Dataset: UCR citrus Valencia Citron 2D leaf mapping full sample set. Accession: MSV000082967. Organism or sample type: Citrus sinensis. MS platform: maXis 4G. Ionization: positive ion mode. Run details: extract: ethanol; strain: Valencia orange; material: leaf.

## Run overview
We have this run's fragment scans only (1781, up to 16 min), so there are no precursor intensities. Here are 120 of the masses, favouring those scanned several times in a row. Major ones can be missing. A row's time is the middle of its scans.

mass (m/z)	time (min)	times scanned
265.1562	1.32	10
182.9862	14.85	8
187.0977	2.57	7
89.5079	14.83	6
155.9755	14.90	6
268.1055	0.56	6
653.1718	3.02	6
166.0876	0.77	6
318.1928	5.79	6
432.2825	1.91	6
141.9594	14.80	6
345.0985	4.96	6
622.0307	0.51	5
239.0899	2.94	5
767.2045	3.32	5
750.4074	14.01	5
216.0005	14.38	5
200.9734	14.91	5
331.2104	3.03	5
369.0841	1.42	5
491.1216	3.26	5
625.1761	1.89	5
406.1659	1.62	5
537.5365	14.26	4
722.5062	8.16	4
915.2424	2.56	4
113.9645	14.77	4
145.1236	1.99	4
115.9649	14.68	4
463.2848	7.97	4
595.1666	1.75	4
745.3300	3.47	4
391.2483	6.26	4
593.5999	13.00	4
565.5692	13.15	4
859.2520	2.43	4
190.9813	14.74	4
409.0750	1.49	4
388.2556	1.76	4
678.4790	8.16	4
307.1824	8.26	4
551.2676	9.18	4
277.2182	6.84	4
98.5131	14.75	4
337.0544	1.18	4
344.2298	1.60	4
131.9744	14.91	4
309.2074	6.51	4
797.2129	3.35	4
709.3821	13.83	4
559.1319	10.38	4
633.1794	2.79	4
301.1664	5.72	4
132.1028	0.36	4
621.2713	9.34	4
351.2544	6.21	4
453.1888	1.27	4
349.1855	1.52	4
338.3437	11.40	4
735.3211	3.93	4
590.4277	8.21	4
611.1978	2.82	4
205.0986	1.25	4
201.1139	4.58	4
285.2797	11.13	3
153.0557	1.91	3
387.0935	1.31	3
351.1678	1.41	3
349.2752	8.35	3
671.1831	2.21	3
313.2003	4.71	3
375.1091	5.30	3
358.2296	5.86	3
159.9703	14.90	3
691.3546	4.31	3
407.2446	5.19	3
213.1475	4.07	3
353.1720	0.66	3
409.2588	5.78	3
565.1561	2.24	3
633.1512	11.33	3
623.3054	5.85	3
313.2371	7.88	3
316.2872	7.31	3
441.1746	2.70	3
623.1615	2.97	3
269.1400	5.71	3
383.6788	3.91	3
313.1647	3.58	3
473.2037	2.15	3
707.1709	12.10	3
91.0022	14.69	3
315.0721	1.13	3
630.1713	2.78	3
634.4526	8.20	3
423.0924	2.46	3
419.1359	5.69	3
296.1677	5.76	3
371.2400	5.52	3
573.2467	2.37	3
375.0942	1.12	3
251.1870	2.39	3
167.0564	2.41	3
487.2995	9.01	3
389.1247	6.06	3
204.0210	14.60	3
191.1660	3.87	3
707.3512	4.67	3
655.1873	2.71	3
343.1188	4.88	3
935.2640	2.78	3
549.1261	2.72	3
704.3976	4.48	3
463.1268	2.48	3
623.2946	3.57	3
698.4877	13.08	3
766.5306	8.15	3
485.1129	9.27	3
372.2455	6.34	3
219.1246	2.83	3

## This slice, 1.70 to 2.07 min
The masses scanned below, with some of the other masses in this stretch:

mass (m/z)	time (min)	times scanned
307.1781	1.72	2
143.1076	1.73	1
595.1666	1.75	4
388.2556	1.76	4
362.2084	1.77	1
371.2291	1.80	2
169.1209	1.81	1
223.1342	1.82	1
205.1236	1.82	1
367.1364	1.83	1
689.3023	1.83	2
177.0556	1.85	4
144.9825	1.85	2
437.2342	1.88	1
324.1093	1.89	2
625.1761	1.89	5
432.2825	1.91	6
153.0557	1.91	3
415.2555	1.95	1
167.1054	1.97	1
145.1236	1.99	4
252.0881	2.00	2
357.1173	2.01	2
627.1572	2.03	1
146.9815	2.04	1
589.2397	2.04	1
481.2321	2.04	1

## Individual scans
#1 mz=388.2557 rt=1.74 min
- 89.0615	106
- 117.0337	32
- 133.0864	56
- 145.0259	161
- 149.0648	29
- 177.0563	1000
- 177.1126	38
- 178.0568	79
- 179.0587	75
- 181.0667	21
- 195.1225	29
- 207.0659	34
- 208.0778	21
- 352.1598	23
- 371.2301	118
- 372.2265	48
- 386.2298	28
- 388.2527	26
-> Best ion formula, uncertain: C16H38NO9+. The call may need more than this one scan.

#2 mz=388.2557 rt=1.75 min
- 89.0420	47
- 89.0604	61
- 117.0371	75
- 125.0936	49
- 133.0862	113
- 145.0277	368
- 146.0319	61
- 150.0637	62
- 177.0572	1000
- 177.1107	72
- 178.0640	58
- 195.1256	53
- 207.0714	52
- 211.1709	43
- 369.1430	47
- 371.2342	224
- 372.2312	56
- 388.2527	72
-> Ion formula C16H38NO9+; adduct and structure open. This scan alone may not settle the call.

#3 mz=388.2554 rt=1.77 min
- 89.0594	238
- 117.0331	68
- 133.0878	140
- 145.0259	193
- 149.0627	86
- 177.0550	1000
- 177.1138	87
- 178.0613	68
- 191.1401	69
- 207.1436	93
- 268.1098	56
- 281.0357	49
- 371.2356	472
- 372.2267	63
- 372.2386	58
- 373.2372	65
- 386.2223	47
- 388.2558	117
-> Likely Octaethylene glycol, OCCOCCOCCOCCOCCOCCOCCOCCO (C16H34O9, [M+NH4]+). Confidence 0.85. Likely class: Organooxygen compounds. This scan alone may not settle the call.
Peaks: 388.2558 C16H38NO9+ precursor; 177.0550 C10H9O3+; 117.0331 C8H5O+; 89.0594 C4H9O2+ (piece *CCOCCO)
Structure candidates for C16H34O9 [M+NH4]+, most likely first: Octaethylene glycol, OCCOCCOCCOCCOCCOCCOCCOCCO (0.85); not listed (0.15)

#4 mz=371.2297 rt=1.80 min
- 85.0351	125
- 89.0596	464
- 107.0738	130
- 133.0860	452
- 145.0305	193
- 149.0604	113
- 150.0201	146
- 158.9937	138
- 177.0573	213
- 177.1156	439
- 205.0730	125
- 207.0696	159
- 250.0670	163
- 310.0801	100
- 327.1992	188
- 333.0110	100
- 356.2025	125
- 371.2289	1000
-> Elutes with scan 3, and together they fit one molecule, C16H34O9, as [M+NH4]+ there and [M+H]+ here. So this ion is probably C16H35O9+.

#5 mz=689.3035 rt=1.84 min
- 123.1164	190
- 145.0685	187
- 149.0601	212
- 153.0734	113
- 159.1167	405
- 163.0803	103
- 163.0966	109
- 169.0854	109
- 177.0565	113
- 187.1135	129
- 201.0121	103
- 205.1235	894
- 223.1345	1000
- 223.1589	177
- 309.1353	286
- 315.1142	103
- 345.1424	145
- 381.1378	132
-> No confident formula. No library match.

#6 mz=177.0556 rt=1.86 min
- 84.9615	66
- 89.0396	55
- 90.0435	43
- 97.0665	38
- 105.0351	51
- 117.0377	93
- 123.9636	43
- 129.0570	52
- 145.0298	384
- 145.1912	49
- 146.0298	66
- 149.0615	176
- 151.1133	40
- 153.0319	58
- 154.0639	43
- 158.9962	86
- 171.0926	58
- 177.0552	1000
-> C10H9O3+; most likely C10H8O3 as [M+H]+. No structure assigned.

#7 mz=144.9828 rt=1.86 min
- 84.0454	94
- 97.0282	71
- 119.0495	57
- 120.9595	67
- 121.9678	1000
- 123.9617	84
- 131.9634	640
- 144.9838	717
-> Reads as inorganic or metal-containing ion. Confidence 0.80.

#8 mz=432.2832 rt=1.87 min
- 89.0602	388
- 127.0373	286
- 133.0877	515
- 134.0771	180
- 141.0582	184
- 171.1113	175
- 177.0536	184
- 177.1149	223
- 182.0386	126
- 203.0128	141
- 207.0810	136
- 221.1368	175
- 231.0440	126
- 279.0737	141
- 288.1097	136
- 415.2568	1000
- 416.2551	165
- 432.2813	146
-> Best ion formula, uncertain: C18H42NO10+. This scan alone may not settle the call.

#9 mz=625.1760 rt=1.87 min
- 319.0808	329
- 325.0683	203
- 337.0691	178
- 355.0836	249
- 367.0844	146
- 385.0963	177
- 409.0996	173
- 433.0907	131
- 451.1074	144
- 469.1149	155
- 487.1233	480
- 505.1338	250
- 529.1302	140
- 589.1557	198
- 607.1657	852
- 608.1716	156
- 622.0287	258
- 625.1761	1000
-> Ion formula C28H33O16+; adduct and structure open. This scan alone may not settle the call. Confidence 0.97.
Peaks: 625.1761 C28H33O16+ precursor; 607.1657 C28H31O15+ loss of H2O; 589.1557 C28H29O14+ loss of 2 H2O; 529.1302 C26H25O12+; 505.1338 C24H25O12+; 487.1233 C24H23O11+; 469.1149 C17H25O15+; 451.1074 C17H23O14+; 409.0996 C15H21O13+; 385.0963 C13H21O13+; 367.0844 C13H19O12+; 355.0836 C12H19O12+; 337.0691 C19H13O6+; 325.0683 C18H13O6+; 319.0808 C16H15O7+

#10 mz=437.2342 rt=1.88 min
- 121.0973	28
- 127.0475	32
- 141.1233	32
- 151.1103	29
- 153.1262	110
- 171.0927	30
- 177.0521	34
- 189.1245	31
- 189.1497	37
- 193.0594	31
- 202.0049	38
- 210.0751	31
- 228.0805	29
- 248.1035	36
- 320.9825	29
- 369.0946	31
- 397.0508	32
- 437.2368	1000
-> Best ion formula, uncertain: C18H38NaO10+. This ion alone may not settle the call.

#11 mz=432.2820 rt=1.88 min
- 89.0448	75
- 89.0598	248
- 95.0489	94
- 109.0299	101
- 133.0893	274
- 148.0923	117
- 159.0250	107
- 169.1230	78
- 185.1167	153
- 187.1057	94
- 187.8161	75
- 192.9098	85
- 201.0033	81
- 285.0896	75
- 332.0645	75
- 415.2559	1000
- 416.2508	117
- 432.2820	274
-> Ion formula C18H42NO10+; adduct and structure open. Confidence 0.98. Likely class: Organooxygen compounds. This scan alone may not settle the call.
Peaks: 432.2820 C18H42NO10+ precursor; 416.2508 C17H38NO10+ loss of CH4; 415.2559 C18H39O10+ loss of NH3; 185.1167 C10H17O3+; 169.1230 C10H17O2+; 95.0489 C6H7O+; 89.0598 C4H9O2+

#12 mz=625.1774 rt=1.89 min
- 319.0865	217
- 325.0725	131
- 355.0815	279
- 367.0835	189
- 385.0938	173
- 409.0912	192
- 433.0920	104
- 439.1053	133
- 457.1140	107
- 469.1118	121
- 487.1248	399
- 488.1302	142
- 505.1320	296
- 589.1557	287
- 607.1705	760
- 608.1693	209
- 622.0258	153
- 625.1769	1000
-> Ion formula C28H33O16+; adduct and structure open. Confidence 1.00.
Peaks: 625.1769 C28H33O16+ precursor; 589.1557 C28H29O14+ loss of 2 H2O; 505.1320 C24H25O12+; 439.1053 C16H23O14+; 355.0815 C19H15O7+; 325.0725 C18H13O6+; 319.0865 C9H19O12+

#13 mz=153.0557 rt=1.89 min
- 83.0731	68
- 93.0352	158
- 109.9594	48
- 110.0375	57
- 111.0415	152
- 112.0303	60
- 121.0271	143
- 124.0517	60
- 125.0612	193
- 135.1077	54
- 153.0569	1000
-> Mass differences fit CO to 125.0612, C2H4O2 to 93.0352. No confident formula. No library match.

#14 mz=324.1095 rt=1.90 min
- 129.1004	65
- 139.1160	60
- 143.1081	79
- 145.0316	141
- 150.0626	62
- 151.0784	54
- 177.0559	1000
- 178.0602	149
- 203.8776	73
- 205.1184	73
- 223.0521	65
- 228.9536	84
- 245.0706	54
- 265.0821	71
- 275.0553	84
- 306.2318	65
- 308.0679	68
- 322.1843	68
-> C15H18NO7+; most likely C15H17NO7 as [M+H]+. No structure assigned. This scan alone may not settle the call. Confidence 0.92.
Peaks: 275.0553 C14H11O6+
Structure candidates for C15H17NO7 [M+H]+, most likely first: COc1cc(C=CC(=O)NC(CCC(=O)O)C(=O)O)ccc1O (0.42); not listed (0.58)

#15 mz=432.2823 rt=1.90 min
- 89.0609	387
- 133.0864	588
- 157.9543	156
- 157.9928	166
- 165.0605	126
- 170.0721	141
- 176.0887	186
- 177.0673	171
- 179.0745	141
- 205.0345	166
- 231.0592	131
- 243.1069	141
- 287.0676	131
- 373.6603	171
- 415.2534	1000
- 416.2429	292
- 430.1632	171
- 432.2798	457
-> Likely Nonaethylene glycol, OCCOCCOCCOCCOCCOCCOCCOCCOCCO (C18H38O10, [M+NH4]+). Confidence 0.81. Likely class: Organooxygen compounds. This scan alone may not settle the call.
Peaks: 432.2798 C18H42NO10+ precursor; 415.2534 C18H39O10+ loss of NH3; 243.1069 C8H19O8+; 205.0345 C7H9O7+; 133.0864 C6H13O3+ (piece *CCOCCOCCO); 89.0609 C4H9O2+ (piece *CCOCCO)
Structure candidates for C18H38O10 [M+NH4]+, most likely first: Nonaethylene glycol, OCCOCCOCCOCCOCCOCCOCCOCCOCCO (0.81); not listed (0.19)

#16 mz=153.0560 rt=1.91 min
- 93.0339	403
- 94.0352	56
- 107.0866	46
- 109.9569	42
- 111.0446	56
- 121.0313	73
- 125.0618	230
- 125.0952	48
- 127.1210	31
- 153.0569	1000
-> Mass differences fit C2H2O to 111.0446, C2H4O2 to 93.0339. No confident formula. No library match.

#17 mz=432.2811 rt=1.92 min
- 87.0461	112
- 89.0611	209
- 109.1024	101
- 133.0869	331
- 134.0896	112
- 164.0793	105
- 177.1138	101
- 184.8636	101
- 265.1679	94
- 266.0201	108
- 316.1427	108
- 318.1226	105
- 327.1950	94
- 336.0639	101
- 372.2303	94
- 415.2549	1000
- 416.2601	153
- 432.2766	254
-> Likely Nonaethylene glycol, OCCOCCOCCOCCOCCOCCOCCOCCOCCO (C18H38O10, [M+NH4]+). This scan alone may not settle the call. Confidence 0.81.
Peaks: 432.2766 C18H42NO10+ precursor; 415.2549 C18H39O10+ loss of NH3; 133.0869 C6H13O3+ (piece *CCOCCOCCO)
Structure candidates for C18H38O10 [M+NH4]+, most likely first: Nonaethylene glycol, OCCOCCOCCOCCOCCOCCOCCOCCOCCO (0.81); not listed (0.19)

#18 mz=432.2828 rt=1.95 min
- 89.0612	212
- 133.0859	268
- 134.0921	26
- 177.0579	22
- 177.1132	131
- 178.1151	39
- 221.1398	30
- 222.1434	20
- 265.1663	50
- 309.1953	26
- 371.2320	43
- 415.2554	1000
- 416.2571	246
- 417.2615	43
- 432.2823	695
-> Likely Nonaethylene glycol, OCCOCCOCCOCCOCCOCCOCCOCCOCCO (C18H38O10, [M+NH4]+). Confidence 0.86. Likely class: Organooxygen compounds.
Peaks: 432.2823 C18H42NO10+ precursor; 415.2554 C18H39O10+ loss of NH3; 177.1132 C8H17O4+ (piece *CCOCCOCCOCCO); 133.0859 C6H13O3+ (piece *CCOCCOCCO)
Structure candidates for C18H38O10 [M+NH4]+, most likely first: Nonaethylene glycol, OCCOCCOCCOCCOCCOCCOCCOCCOCCO (0.86); not listed (0.14)

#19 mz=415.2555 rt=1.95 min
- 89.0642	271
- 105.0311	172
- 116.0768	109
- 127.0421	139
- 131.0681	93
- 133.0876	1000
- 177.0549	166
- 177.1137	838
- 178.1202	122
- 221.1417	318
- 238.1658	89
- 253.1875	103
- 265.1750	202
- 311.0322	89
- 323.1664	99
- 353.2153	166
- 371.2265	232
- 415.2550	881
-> Elutes with scan 15, and together they fit one molecule, C18H38O10, as [M+NH4]+ there and [M+H]+ here. So this ion is probably C18H39O10+.

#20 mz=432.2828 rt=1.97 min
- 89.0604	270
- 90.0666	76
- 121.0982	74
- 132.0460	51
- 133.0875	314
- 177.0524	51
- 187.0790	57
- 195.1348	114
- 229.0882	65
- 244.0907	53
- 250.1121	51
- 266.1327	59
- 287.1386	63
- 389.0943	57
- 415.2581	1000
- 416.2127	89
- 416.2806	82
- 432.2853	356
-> Ion formula C18H42NO10+; adduct and structure open. This scan alone may not settle the call.

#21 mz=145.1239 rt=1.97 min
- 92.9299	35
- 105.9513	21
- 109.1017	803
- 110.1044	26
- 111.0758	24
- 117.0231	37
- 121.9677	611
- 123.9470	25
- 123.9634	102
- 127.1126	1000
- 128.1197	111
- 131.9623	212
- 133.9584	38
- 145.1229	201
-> C8H17O2+; most likely C8H16O2 as [M+H]+. No structure assigned. This scan alone may not settle the call. Confidence 0.84.
Peaks: 145.1229 C8H17O2+ precursor; 127.1126 C8H15O+ loss of H2O; 109.1017 C8H13+ loss of 2 H2O

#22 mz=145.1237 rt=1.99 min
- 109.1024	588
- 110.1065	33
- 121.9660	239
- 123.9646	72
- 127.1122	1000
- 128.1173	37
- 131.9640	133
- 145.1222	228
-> C8H17O2+; most likely C8H16O2 as [M+H]+. No structure assigned. This scan alone may not settle the call. Confidence 0.87.
Peaks: 145.1222 C8H17O2+ precursor; 127.1122 C8H15O+ loss of H2O

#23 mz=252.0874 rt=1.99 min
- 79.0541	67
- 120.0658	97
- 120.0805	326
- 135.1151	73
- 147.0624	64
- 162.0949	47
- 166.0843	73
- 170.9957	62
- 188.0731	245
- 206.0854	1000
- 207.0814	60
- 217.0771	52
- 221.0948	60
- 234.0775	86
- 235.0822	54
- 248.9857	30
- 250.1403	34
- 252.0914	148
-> Ion formula C12H14NO5+; adduct and structure open. This scan alone may not settle the call.

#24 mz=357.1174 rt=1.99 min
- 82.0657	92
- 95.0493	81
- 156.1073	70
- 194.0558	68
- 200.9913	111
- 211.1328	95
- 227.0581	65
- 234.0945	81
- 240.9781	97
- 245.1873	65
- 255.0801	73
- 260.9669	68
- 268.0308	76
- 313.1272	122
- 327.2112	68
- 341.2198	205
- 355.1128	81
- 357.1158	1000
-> Mass differences fit CO2 to 313.1272. No confident formula. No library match.

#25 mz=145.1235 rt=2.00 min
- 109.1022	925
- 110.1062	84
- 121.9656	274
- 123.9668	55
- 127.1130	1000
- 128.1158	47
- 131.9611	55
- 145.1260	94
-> Ion formula C8H17O2+; adduct and structure open. This scan alone may not settle the call.

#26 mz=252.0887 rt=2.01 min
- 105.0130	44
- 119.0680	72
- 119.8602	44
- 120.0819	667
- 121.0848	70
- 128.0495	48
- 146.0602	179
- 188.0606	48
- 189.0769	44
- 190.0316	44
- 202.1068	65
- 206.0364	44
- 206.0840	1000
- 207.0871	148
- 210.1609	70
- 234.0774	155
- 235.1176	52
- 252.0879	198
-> Ion formula C12H14NO5+; adduct and structure open. This scan alone may not settle the call.

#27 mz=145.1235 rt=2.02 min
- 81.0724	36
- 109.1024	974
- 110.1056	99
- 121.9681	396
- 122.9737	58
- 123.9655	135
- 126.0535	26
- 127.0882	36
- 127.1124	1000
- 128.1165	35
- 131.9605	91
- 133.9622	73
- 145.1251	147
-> Ion formula C8H17O2+; adduct and structure open. This scan alone may not settle the call.

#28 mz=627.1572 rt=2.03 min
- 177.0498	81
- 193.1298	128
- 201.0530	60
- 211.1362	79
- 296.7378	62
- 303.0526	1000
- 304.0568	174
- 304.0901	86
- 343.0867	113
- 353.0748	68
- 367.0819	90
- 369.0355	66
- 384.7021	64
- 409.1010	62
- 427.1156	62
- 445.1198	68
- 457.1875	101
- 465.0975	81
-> Tentatively Quercetin-3,4'-O-di-beta-glucoside, O=c1c(OC2OC(CO)C(O)C(O)C2O)c(-c2ccc(OC3OC(CO)C(O)C(O)C3O)c(O)c2)oc2cc(O)cc(O)c12 or a related isomer (C27H30O17, [M+H]+). Confidence 0.58. Likely class: Flavonoids.
Peaks: 465.0975 C21H21O12+; 445.1198 C15H25O15+; 427.1156 C26H19O6+; 367.0819 C20H15O7+; 343.0867 C11H19O12+; 303.0526 C8H15O12+; 201.0530 C12H9O3+

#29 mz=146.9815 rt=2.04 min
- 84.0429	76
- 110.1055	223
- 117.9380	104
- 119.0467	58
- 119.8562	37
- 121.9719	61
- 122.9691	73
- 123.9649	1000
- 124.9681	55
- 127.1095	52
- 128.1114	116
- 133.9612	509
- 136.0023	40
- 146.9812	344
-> Reads as inorganic or metal-containing ion. Confidence 0.80.

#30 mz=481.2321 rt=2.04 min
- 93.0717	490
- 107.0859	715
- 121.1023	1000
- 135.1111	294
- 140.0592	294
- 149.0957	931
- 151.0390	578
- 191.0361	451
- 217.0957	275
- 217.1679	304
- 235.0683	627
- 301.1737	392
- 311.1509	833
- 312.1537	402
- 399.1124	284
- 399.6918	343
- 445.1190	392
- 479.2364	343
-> No confident formula. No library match.

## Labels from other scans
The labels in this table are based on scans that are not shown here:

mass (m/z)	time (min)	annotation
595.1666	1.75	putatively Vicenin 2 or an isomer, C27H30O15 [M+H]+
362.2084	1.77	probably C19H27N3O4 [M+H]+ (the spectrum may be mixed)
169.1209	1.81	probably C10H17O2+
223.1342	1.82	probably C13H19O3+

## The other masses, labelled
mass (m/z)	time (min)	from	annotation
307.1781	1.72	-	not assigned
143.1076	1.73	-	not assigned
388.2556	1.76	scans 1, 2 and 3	likely Octaethylene glycol, C16H34O9 [M+NH4]+, usually a lab contaminant
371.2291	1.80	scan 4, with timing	probably [M+H]+ of the molecule that gives 388.2556 (likely Octaethylene glycol), usually a lab contaminant
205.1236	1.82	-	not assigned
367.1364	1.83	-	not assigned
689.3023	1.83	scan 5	not assigned
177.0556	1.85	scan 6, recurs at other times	probably C10H8O3 [M+H]+ (perhaps background, or a peak's tail)
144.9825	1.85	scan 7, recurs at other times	probably an inorganic or metal-containing ion (perhaps background, or a peak's tail)
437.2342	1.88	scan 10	tentatively C18H38NaO10+
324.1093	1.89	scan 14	probably C15H17NO7 [M+H]+
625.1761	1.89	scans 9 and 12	probably C28H33O16+
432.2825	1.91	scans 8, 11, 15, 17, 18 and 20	likely Nonaethylene glycol, C18H38O10 [M+NH4]+, usually a lab contaminant
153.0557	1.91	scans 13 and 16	not assigned
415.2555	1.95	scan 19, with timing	probably [M+H]+ of the molecule that gives 432.2825 (likely Nonaethylene glycol), usually a lab contaminant
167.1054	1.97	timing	probably [M+Na]+ of the molecule that gives 145.1236 (C8H16O2)
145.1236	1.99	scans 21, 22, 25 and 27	probably C8H16O2 [M+H]+
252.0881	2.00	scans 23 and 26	probably C12H14NO5+
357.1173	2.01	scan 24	not assigned
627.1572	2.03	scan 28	tentatively Quercetin-3,4'-O-di-beta-glucoside or an isomer, C27H30O17 [M+H]+
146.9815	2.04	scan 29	probably an inorganic or metal-containing ion
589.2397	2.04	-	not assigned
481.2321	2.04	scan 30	not assigned

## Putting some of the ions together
- At 1.76 min, 2 masses probably come from one molecule, likely Octaethylene glycol (C16H34O9), usually a lab contaminant: 388.2556 [M+NH4]+ and 371.2291 [M+H]+.
- At 1.91 min, 2 masses probably come from one molecule, likely Nonaethylene glycol (C18H38O10), usually a lab contaminant: 432.2825 [M+NH4]+ and 415.2555 [M+H]+.
- At 1.99 min, 2 masses probably come from one molecule, C8H16O2: 145.1236 [M+H]+ and 167.1054 [M+Na]+.